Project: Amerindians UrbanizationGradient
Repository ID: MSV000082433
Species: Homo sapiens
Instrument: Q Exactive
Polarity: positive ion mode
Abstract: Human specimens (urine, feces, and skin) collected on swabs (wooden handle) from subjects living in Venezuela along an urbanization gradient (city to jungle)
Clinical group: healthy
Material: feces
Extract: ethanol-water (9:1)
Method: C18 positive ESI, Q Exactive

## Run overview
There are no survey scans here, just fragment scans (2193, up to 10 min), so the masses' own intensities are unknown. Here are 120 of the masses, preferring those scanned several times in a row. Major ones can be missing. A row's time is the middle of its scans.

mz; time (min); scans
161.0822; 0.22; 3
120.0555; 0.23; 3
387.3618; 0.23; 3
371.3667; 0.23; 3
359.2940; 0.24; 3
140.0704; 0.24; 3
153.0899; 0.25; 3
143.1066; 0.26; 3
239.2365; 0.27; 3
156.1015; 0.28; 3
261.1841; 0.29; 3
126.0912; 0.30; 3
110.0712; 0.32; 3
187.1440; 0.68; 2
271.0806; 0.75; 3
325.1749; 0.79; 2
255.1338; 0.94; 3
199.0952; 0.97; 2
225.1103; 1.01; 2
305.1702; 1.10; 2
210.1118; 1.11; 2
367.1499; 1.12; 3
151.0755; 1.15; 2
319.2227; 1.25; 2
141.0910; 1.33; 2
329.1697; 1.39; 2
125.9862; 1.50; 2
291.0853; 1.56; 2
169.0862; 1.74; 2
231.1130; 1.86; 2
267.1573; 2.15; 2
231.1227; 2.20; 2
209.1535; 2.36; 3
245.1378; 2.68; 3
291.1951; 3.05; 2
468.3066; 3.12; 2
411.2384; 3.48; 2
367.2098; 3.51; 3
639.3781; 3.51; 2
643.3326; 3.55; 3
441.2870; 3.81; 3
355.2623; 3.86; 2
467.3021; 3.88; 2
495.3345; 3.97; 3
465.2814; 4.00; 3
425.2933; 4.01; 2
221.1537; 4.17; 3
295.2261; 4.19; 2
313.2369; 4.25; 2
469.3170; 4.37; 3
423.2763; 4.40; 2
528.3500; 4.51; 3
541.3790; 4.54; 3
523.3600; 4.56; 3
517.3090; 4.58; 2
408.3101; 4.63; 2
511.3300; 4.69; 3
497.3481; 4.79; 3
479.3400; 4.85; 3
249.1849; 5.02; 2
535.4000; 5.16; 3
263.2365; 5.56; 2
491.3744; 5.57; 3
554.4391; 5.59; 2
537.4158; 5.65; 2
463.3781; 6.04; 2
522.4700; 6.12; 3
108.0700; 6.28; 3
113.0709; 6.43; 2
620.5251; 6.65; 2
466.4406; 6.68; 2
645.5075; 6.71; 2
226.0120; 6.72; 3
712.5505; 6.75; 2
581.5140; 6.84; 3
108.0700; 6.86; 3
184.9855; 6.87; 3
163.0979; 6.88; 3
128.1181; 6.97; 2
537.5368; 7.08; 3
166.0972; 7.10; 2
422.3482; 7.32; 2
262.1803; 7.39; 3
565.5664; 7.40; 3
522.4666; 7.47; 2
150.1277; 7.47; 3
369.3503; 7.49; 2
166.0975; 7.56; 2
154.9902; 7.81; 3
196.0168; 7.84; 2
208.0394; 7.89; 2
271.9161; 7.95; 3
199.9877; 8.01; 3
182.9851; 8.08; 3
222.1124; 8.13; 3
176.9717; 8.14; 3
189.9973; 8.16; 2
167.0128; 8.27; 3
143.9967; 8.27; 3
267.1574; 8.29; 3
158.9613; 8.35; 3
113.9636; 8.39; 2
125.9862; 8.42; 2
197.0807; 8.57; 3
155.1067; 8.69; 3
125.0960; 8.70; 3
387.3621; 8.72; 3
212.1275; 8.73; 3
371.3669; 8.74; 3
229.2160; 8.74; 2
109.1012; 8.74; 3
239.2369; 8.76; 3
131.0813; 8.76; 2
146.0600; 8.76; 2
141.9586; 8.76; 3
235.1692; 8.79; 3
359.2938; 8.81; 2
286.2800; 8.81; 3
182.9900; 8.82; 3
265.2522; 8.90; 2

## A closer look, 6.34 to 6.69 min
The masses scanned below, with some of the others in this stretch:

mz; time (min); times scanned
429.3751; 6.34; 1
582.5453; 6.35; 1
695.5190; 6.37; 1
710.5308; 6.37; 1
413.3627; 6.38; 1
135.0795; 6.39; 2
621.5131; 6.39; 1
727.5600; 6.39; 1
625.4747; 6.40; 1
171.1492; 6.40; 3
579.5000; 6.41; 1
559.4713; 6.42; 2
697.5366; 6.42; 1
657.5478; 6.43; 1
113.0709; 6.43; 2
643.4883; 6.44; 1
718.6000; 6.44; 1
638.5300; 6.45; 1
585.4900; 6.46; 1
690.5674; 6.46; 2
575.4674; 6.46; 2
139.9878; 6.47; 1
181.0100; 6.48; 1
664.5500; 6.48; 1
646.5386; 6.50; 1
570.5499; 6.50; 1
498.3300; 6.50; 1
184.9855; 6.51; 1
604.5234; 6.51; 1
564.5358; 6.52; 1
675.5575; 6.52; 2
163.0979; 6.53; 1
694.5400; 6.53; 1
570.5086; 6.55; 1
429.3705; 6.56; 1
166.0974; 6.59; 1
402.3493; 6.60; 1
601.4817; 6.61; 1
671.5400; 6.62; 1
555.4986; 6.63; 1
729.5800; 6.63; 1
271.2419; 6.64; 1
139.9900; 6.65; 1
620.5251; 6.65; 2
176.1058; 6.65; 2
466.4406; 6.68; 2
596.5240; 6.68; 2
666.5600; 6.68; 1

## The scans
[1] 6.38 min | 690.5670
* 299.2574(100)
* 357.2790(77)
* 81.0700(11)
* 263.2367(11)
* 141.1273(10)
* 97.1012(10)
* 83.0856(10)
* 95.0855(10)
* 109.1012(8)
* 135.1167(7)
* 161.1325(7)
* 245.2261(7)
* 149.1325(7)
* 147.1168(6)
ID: Ion C42H76NO6+, likely [M+NH4]+ of C42H72O6; structure open. Confidence 0.75.
Peaks: 81.0700: C6H9+; 83.0856: C6H11+; 95.0855: C7H11+; 97.1012: C7H13+; 109.1012: C8H13+; 141.1273: C9H17O+; 147.1168: C11H15+; 149.1325: C11H17+; 161.1325: C12H17+; 245.2261: C18H29+; 263.2367: C18H31O+; 299.2574: C18H35O3+; 357.2790: C24H37O2+

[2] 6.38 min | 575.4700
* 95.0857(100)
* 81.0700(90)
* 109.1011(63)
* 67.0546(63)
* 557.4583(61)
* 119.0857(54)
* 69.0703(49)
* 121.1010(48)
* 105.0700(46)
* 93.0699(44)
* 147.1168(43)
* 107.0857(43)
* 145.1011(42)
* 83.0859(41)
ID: Ion formula probably C36H63O5+.
Peaks: 67.0546: C5H7+; 69.0703: C5H9+; 81.0700: C6H9+; 83.0859: C6H11+; 93.0699: C7H9+; 95.0857: C7H11+; 105.0700: C8H9+; 107.0857: C8H11+; 109.1011: C8H13+; 119.0857: C9H11+; 145.1011: C11H13+; 147.1168: C11H15+; 557.4583: C36H61O4+

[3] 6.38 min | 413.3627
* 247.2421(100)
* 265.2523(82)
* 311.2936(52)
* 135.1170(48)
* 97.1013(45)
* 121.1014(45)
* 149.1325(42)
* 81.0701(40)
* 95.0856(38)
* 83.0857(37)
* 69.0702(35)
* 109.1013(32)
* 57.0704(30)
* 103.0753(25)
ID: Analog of MG 18:1; mass difference +56.0626, +C4H8. So [M+H]+ of C25H48O4. Likely change: C4H8 more (longer chain). The scaffold is a hypothesis.
Peaks: 57.0704: C4H9+; 69.0702: C5H9+; 81.0701: C6H9+; 83.0857: C6H11+; 95.0856: C7H11+; 97.1013: C7H13+; 109.1013: C8H13+; 149.1325: C11H17+; 265.2523: C18H33O+

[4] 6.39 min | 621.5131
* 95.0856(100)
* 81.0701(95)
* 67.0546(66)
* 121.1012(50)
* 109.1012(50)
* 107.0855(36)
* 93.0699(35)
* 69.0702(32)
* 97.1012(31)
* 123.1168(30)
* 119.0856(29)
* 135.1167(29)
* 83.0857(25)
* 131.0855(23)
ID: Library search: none. No confident formula. Fragments with one fitting formula: 131.0855 C10H11+, 123.1168 C9H15+, 119.0856 C9H11+, 109.1012 C8H13+, 107.0855 C8H11+, 97.1012 C7H13+, 95.0856 C7H11+, 93.0699 C7H9+, 83.0857 C6H11+, 81.0701 C6H9+, 69.0702 C5H9+, 67.0546 C5H7+.

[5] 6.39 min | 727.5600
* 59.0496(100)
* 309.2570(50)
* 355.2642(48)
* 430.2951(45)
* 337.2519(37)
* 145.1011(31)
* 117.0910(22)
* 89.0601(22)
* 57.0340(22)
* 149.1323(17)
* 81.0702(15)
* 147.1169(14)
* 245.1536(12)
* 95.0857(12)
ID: Ion C44H75N2O6+, likely [M+NH4]+ of C44H71NO6; structure open. Confidence 0.93.
Peaks: 57.0340: C3H5O+; 59.0496: C3H7O+; 81.0702: C6H9+; 95.0857: C7H11+; 117.0910: C6H13O2+; 145.1011: C11H13+; 147.1169: C11H15+; 149.1323: C11H17+; 245.1536: C16H21O2+; 309.2570: C23H33+; 337.2519: C24H33O+; 355.2642: C24H35O2+; 430.2951: C26H40NO4+

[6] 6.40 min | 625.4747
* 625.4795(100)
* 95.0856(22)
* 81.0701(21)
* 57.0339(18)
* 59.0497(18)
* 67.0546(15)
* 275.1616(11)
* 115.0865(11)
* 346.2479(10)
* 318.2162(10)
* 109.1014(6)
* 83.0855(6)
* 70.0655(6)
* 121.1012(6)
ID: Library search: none. No confident formula. Fragments with one fitting formula: 115.0865 C5H11N2O+, 109.1014 C8H13+, 95.0856 C7H11+, 83.0855 C6H11+, 81.0701 C6H9+, 70.0655 C4H8N+, 67.0546 C5H7+, 59.0497 C3H7O+, 57.0339 C3H5O+. Commonly read as 70.0655 (proline immonium), though other structures fit.

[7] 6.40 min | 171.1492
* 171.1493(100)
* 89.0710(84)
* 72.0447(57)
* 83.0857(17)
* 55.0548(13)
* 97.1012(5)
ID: Ion C9H19N2O+, likely [M+H]+ of C9H18N2O; structure open. Confidence 0.90.
Chance of each structure for C9H18N2O [M+H]+: 3-Cyclohexyl-1,1-dimethylurea, CN(C)C(=O)NC1CCCCC1, p=0.28; not listed, p=0.72
Peaks: 55.0548: C4H7+; 72.0447: C3H6NO+; 83.0857: C6H11+; 89.0710: C3H9N2O+; 97.1012: C7H13+; 171.1493: C9H19N2O+ (precursor)

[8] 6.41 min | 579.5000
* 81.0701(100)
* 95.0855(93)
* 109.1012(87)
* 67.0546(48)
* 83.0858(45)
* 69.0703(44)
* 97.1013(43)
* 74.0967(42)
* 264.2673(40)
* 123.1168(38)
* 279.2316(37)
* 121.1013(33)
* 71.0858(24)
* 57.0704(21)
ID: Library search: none. Candidate ion formulas, none certain: C37H63N4O+, score 0.23. Fragments with one fitting formula: 123.1168 C9H15+, 109.1012 C8H13+, 97.1013 C7H13+, 95.0855 C7H11+, 83.0858 C6H11+, 81.0701 C6H9+, 74.0967 C4H12N+, 71.0858 C5H11+, 69.0703 C5H9+, 67.0546 C5H7+, 57.0704 C4H9+.

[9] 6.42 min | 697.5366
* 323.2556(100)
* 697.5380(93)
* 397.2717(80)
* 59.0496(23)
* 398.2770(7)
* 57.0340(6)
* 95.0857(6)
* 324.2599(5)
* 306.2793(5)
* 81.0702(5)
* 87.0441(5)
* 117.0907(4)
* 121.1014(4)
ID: Ion C42H74NaO6+, likely [M+Na]+ of C42H74O6; structure open. Confidence 0.76. Class: Steroids and steroid derivatives.
Chance of each structure for C42H74O6 [M+Na]+: CCCCCCC(O)CCCCCCCCCCC(=O)OC1CCC2(C)C(CCC3C2CC(O)C2(C)C(C(C)CCC(=O)O)CCC32)C1 (in silico), p=0.14; CCCCCCC(O)CCCCCCCCCCC(=O)OC1CCC2(C)C(C1)CC(O)C1C2CCC2(C)C(C(C)CCC(=O)O)CCC12 (in silico), p=0.04; not listed, p=0.82
Peaks: 57.0340: C3H5O+; 59.0496: C3H7O+; 81.0702: C6H9+; 87.0441: C4H7O2+; 95.0857: C7H11+; 117.0907: C6H13O2+; 323.2556: C18H36NaO3+; 397.2717: C24H38NaO3+; 697.5380: C42H74NaO6+ (precursor)

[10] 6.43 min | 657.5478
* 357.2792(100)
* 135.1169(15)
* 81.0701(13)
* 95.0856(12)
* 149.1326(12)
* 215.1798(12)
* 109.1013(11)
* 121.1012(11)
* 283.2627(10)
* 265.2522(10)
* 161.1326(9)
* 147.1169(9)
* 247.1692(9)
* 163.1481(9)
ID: Ion C42H73O5+, likely [M+H]+ of C42H72O5; structure open. Confidence 0.79. Class: Steroids and steroid derivatives.
Peaks: 81.0701: C6H9+; 95.0856: C7H11+; 109.1013: C8H13+; 147.1169: C11H15+; 149.1326: C11H17+; 161.1326: C12H17+; 163.1481: C12H19+; 215.1798: C16H23+; 247.1692: C16H23O2+; 265.2522: C18H33O+; 283.2627: C18H35O2+; 357.2792: C24H37O2+

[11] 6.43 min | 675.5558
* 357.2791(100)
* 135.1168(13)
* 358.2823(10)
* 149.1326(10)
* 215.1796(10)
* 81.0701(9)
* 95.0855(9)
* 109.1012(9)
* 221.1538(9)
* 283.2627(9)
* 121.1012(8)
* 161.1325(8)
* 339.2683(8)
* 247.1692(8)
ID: The ion is C42H75O6+. Confidence 0.90. Class: Steroids and steroid derivatives.
Peaks: 81.0701: C6H9+; 95.0855: C7H11+; 109.1012: C8H13+; 149.1326: C11H17+; 161.1325: C12H17+; 215.1796: C16H23+; 221.1538: C14H21O2+; 247.1692: C16H23O2+; 283.2627: C18H35O2+; 339.2683: C24H35O+; 357.2791: C24H37O2+

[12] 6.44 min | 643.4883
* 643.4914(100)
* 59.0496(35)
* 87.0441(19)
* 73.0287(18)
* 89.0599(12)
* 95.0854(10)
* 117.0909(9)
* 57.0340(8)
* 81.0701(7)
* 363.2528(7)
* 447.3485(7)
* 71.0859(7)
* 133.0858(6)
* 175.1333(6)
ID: Ion formula probably C38H68NaO6+. Another ion of the same compound would help confirm this. Confidence 0.72.
Peaks: 57.0340: C3H5O+; 59.0496: C3H7O+; 71.0859: C5H11+; 73.0287: C3H5O2+; 81.0701: C6H9+; 87.0441: C4H7O2+; 95.0854: C7H11+; 117.0909: C6H13O2+; 175.1333: C9H19O3+; 447.3485: C28H47O4+; 643.4914: C38H68NaO6+ (precursor)

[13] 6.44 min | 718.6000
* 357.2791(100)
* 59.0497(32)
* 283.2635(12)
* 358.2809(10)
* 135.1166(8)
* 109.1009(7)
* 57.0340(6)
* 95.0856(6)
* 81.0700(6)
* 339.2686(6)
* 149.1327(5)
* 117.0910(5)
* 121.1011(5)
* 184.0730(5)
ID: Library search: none. Candidate ion formulas, none certain: C44H80NO6+, score 0.35. Fragments with one fitting formula: 149.1327 C11H17+, 109.1009 C8H13+, 95.0856 C7H11+, 81.0700 C6H9+, 59.0497 C3H7O+, 57.0340 C3H5O+.

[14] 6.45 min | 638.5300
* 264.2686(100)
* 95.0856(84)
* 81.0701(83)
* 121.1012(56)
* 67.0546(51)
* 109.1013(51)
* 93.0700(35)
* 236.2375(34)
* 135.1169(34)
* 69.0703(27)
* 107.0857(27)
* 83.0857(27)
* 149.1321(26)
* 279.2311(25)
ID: The ion is C38H72NO6+. Confidence 0.94.
Peaks: 67.0546: C5H7+; 69.0703: C5H9+; 81.0701: C6H9+; 83.0857: C6H11+; 93.0700: C7H9+; 95.0856: C7H11+; 107.0857: C8H11+; 109.1013: C8H13+; 149.1321: C11H17+; 236.2375: C16H30N+; 264.2686: C18H34N+; 279.2311: C18H31O2+

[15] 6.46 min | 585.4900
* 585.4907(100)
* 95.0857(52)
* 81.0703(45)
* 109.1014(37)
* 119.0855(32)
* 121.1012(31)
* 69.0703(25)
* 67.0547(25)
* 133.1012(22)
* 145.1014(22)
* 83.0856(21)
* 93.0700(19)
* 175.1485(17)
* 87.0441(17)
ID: The ion is C38H65O4+. Confidence 0.96.
Peaks: 67.0547: C5H7+; 69.0703: C5H9+; 81.0703: C6H9+; 83.0856: C6H11+; 87.0441: C4H7O2+; 93.0700: C7H9+; 95.0857: C7H11+; 109.1014: C8H13+; 119.0855: C9H11+; 145.1014: C11H13+; 175.1485: C13H19+; 585.4907: C38H65O4+ (precursor)

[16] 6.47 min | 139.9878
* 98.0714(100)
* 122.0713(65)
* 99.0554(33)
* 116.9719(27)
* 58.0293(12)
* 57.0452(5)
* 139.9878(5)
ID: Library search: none. No confident formula.

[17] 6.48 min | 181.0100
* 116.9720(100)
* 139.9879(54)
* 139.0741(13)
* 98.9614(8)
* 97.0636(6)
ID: Likely inorganic or metal-containing ion. This scan alone may not settle the call. Confidence 0.78.

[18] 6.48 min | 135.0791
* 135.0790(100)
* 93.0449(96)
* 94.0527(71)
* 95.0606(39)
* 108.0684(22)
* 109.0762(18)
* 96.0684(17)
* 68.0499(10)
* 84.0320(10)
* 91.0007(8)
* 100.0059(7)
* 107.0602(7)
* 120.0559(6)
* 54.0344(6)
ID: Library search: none. No confident formula. Losses from the precursor: HCN to 108.0684. Fragments with one fitting formula: 107.0602 C6H7N2+, 95.0606 C5H7N2+, 68.0499 C4H6N+.

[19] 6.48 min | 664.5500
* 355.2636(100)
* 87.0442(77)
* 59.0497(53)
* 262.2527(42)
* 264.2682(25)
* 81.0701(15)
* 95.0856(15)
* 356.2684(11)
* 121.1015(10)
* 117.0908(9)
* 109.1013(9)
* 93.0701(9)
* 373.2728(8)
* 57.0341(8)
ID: Ion formula probably C40H74NO6+. Confidence 0.74.
Peaks: 57.0341: C3H5O+; 59.0497: C3H7O+; 81.0701: C6H9+; 87.0442: C4H7O2+; 93.0701: C7H9+; 95.0856: C7H11+; 109.1013: C8H13+; 117.0908: C6H13O2+; 262.2527: C18H32N+; 264.2682: C18H34N+; 355.2636: C24H35O2+

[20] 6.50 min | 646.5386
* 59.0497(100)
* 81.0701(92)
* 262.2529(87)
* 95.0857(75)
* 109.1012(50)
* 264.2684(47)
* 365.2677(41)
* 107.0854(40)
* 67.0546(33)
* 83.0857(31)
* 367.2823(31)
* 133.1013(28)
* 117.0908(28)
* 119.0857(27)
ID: Ion formula probably C40H72NO5+. Another ion of the same compound would help confirm this. Confidence 0.71.
Peaks: 59.0497: C3H7O+; 67.0546: C5H7+; 81.0701: C6H9+; 83.0857: C6H11+; 95.0857: C7H11+; 107.0854: C8H11+; 109.1012: C8H13+; 117.0908: C6H13O2+; 119.0857: C9H11+; 262.2529: C18H32N+; 264.2684: C18H34N+; 365.2677: C22H37O4+; 367.2823: C22H39O4+

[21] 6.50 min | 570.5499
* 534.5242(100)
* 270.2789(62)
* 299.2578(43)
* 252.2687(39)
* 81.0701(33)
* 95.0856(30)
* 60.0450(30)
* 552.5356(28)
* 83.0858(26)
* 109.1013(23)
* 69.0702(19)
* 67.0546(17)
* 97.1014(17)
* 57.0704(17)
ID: Ion C35H72NO4+, likely [M+H]+ of C35H71NO4; structure open. Confidence 0.97. Class: Sphingolipids.
Peaks: 57.0704: C4H9+; 60.0450: C2H6NO+; 67.0546: C5H7+; 69.0702: C5H9+; 81.0701: C6H9+; 83.0858: C6H11+; 95.0856: C7H11+; 97.1014: C7H13+; 109.1013: C8H13+; 252.2687: C17H34N+; 270.2789: C17H36NO+; 299.2578: C18H35O3+; 534.5242: C35H68NO2+; 552.5356: C35H70NO3+

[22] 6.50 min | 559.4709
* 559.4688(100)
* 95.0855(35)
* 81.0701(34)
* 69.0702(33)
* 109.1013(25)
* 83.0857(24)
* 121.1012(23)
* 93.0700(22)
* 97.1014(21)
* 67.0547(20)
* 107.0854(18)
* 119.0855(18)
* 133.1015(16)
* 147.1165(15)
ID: Ion formula probably C36H63O4+. Confidence 0.82.
Peaks: 67.0547: C5H7+; 69.0702: C5H9+; 81.0701: C6H9+; 83.0857: C6H11+; 93.0700: C7H9+; 95.0855: C7H11+; 97.1014: C7H13+; 107.0854: C8H11+; 109.1013: C8H13+; 119.0855: C9H11+; 147.1165: C11H15+; 559.4688: C36H63O4+ (precursor)

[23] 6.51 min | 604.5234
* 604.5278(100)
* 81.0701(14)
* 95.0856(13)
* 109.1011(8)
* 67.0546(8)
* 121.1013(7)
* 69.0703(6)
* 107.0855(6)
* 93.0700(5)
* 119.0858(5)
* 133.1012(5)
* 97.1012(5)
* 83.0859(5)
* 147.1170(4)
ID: Ion formula probably C36H71NNaO4+. Another ion of the same compound would help confirm this. Confidence 0.63.
Peaks: 67.0546: C5H7+; 69.0703: C5H9+; 81.0701: C6H9+; 83.0859: C6H11+; 93.0700: C7H9+; 95.0856: C7H11+; 97.1012: C7H13+; 107.0855: C8H11+; 109.1011: C8H13+; 119.0858: C9H11+; 147.1170: C11H15+; 604.5278: C36H71NNaO4+ (precursor)

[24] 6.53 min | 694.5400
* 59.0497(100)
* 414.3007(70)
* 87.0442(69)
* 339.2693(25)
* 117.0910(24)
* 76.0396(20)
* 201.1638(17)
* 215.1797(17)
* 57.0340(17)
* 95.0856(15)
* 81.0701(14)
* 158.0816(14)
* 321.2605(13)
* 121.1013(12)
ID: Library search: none. Candidate ion formulas, none certain: C37H77NO8P+, score 0.46; C44H72NO5+, score 0.41. Fragments with one fitting formula: 95.0856 C7H11+, 87.0442 C4H7O2+, 81.0701 C6H9+, 76.0396 C2H6NO2+, 59.0497 C3H7O+, 57.0340 C3H5O+.

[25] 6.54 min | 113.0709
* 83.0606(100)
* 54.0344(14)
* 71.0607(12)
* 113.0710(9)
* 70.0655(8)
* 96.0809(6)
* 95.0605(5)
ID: Ion C5H9N2O+, likely [M+H]+ of C5H8N2O; structure open. Confidence 0.77.
Peaks: 54.0344: C3H4N+; 70.0655: C4H8N+; 71.0607: C3H7N2+; 83.0606: C4H7N2+; 95.0605: C5H7N2+; 113.0710: C5H9N2O+ (precursor)

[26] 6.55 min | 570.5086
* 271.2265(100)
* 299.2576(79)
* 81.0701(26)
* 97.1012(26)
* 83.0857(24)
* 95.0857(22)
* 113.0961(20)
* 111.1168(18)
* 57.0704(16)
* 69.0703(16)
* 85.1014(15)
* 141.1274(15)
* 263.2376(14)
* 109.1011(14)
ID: Ion C34H68NO5+, likely [M+NH4]+ of C34H64O5; structure open. Confidence 0.99. Class: Glycerolipids.
Peaks: 57.0704: C4H9+; 69.0703: C5H9+; 81.0701: C6H9+; 83.0857: C6H11+; 85.1014: C6H13+; 95.0857: C7H11+; 97.1012: C7H13+; 109.1011: C8H13+; 111.1168: C8H15+; 113.0961: C7H13O+; 141.1274: C9H17O+; 263.2376: C18H31O+; 271.2265: C16H31O3+; 299.2576: C18H35O3+

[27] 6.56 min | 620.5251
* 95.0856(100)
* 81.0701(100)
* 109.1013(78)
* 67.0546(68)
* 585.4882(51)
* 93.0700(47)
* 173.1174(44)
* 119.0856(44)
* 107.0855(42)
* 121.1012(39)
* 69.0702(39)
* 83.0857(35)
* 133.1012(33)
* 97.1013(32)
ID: Ion formula probably C38H70NO5+. Confidence 0.53.
Peaks: 67.0546: C5H7+; 69.0702: C5H9+; 81.0701: C6H9+; 83.0857: C6H11+; 93.0700: C7H9+; 95.0856: C7H11+; 97.1013: C7H13+; 107.0855: C8H11+; 109.1013: C8H13+; 119.0856: C9H11+; 173.1174: C9H17O3+; 585.4882: C38H65O4+

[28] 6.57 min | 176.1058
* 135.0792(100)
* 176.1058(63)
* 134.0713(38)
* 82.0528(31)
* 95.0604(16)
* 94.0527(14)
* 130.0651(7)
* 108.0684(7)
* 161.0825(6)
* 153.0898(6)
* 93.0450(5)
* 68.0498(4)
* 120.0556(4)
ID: Ion formula probably C9H15NNaO+. Another ion of the same compound would help confirm this. Confidence 0.79.
Peaks: 68.0498: C4H6N+; 135.0792: C7H12NaO+; 176.1058: C9H15NNaO+ (precursor)

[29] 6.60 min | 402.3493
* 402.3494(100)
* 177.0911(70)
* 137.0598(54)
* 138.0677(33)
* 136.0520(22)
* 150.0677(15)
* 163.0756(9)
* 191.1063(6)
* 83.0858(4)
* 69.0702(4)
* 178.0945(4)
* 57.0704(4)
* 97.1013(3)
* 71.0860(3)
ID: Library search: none. Candidate ion formulas, none certain: C23H49NO2P+, score 0.11. Fragments with one fitting formula: 83.0858 C6H11+, 69.0702 C5H9+, 57.0704 C4H9+.

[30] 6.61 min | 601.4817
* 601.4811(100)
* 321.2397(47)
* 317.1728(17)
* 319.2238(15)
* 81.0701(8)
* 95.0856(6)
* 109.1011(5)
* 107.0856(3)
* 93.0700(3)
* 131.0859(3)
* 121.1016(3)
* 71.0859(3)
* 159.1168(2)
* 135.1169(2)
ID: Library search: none. No confident formula. Fragments with one fitting formula: 159.1168 C12H15+, 131.0859 C10H11+, 109.1011 C8H13+, 107.0856 C8H11+, 95.0856 C7H11+, 93.0700 C7H9+, 81.0701 C6H9+, 71.0859 C5H11+.

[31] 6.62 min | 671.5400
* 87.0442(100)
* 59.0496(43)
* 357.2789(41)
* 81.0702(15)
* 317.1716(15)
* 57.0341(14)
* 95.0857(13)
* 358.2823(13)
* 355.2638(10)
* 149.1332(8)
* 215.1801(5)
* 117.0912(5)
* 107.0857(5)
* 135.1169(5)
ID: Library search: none. No confident formula. Fragments with one fitting formula: 149.1332 C11H17+, 95.0857 C7H11+, 87.0442 C4H7O2+, 81.0702 C6H9+, 59.0496 C3H7O+, 57.0341 C3H5O+.

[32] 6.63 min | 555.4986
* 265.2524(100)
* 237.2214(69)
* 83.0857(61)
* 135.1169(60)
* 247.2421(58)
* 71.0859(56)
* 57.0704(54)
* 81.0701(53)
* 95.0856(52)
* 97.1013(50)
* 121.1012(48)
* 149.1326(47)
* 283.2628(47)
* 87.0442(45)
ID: Ion C34H67O5+, likely [M+H]+ of C34H66O5; structure open. Confidence 0.93. Class: Fatty Acyls.
Peaks: 57.0704: C4H9+; 71.0859: C5H11+; 81.0701: C6H9+; 83.0857: C6H11+; 87.0442: C4H7O2+; 95.0856: C7H11+; 97.1013: C7H13+; 149.1326: C11H17+; 237.2214: C16H29O+; 247.2421: C18H31+; 265.2524: C18H33O+; 283.2628: C18H35O2+

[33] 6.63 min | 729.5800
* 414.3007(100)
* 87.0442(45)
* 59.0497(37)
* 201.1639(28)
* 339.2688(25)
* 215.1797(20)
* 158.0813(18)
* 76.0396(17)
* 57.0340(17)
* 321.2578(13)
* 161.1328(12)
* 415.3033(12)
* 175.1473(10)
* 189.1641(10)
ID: Ion C44H77N2O6+, likely [M+NH4]+ of C44H73NO6; structure open. Confidence 0.76. Class: Steroids and steroid derivatives.
Chance of each structure for C44H73NO6 [M+NH4]+: CCCCCC=CCC=CCCCCCCCC(=O)OC1CCC2(C)C(CCC3C2CC(O)C2(C)C(C(C)CCC(=O)NCC(=O)O)CCC32)C1, p=0.21; CCCCCC=CCC=CCCCCCCCC(=O)OC1CCC2(C)C(C1)CC(O)C1C2CCC2(C)C(C(C)CCC(=O)NCC(=O)O)CCC12 (in silico), p=0.06; not listed, p=0.73
Peaks: 57.0340: C3H5O+; 59.0497: C3H7O+; 76.0396: C2H6NO2+; 87.0442: C4H7O2+; 158.0813: C7H12NO3+; 161.1328: C12H17+; 175.1473: C13H19+; 189.1641: C14H21+; 201.1639: C15H21+; 215.1797: C16H23+; 321.2578: C24H33+; 339.2688: C24H35O+; 414.3007: C26H40NO3+

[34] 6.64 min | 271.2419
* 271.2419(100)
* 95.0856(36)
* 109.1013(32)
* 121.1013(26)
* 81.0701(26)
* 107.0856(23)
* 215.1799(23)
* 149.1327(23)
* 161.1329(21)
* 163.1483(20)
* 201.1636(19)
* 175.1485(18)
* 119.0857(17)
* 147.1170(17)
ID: The ion is C20H31+. Confidence 1.00.
Peaks: 81.0701: C6H9+; 95.0856: C7H11+; 107.0856: C8H11+; 109.1013: C8H13+; 119.0857: C9H11+; 147.1170: C11H15+; 149.1327: C11H17+; 161.1329: C12H17+; 163.1483: C12H19+; 175.1485: C13H19+; 201.1636: C15H21+; 215.1799: C16H23+; 271.2419: C20H31+ (precursor)

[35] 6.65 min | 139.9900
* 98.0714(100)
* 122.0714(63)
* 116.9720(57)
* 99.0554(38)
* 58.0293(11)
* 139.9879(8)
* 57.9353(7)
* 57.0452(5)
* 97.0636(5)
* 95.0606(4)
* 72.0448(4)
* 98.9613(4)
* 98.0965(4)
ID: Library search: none. No confident formula.

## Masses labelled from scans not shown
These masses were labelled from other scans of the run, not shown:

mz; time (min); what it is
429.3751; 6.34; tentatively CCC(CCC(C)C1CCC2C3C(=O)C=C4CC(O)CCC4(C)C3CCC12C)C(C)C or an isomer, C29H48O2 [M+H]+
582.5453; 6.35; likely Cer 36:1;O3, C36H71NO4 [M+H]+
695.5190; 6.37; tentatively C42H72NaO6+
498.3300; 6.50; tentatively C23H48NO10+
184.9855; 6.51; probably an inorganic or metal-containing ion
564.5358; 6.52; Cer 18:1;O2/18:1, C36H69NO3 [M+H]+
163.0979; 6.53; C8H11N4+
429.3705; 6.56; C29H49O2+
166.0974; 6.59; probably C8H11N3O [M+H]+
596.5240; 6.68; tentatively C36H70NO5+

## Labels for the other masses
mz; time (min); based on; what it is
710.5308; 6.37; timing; probably [M+H]+ of the molecule that gives 727.5600 (C44H71NO6)
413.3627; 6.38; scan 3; probably C25H48O4 [M+H]+
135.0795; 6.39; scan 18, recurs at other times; unknown (perhaps background, or a peak's tail)
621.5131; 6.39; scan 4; unknown
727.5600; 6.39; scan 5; probably C44H71NO6 [M+NH4]+
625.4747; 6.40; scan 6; unknown
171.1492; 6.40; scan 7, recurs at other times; probably C9H18N2O [M+H]+ (perhaps background, or a peak's tail)
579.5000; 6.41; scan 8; unknown
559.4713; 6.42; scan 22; tentatively C36H63O4+
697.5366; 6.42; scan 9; probably C42H74O6 [M+Na]+
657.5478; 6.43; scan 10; probably C42H72O5 [M+H]+
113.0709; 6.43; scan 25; probably C5H8N2O [M+H]+
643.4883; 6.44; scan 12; tentatively C38H68NaO6+
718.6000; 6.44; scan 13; unknown
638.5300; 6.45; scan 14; C38H72NO6+
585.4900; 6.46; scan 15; C38H65O4+
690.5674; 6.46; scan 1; probably C42H72O6 [M+NH4]+
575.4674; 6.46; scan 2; tentatively C36H63O5+
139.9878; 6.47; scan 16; unknown
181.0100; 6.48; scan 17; probably an inorganic or metal-containing ion
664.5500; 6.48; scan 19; tentatively C40H74NO6+
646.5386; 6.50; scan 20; tentatively C40H72NO5+
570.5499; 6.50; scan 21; probably C35H71NO4 [M+H]+
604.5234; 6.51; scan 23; tentatively C36H71NNaO4+
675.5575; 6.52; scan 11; C42H75O6+
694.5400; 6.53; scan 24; unknown
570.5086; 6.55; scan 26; probably C34H64O5 [M+NH4]+
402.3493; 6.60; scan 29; unknown
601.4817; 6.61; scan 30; unknown
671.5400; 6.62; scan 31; unknown
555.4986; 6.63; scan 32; probably C34H66O5 [M+H]+
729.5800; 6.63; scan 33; probably C44H73NO6 [M+NH4]+
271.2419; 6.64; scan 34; C20H31+
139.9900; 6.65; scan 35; unknown
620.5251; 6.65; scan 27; tentatively C38H70NO5+
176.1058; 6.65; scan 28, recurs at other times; tentatively C9H15NNaO+ (perhaps background, or a peak's tail)
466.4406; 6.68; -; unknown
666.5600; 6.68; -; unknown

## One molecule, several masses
- At 6.39 min, 2 masses probably come from one molecule, C44H71NO6: 727.5600 [M+NH4]+ and 710.5308 [M+H]+.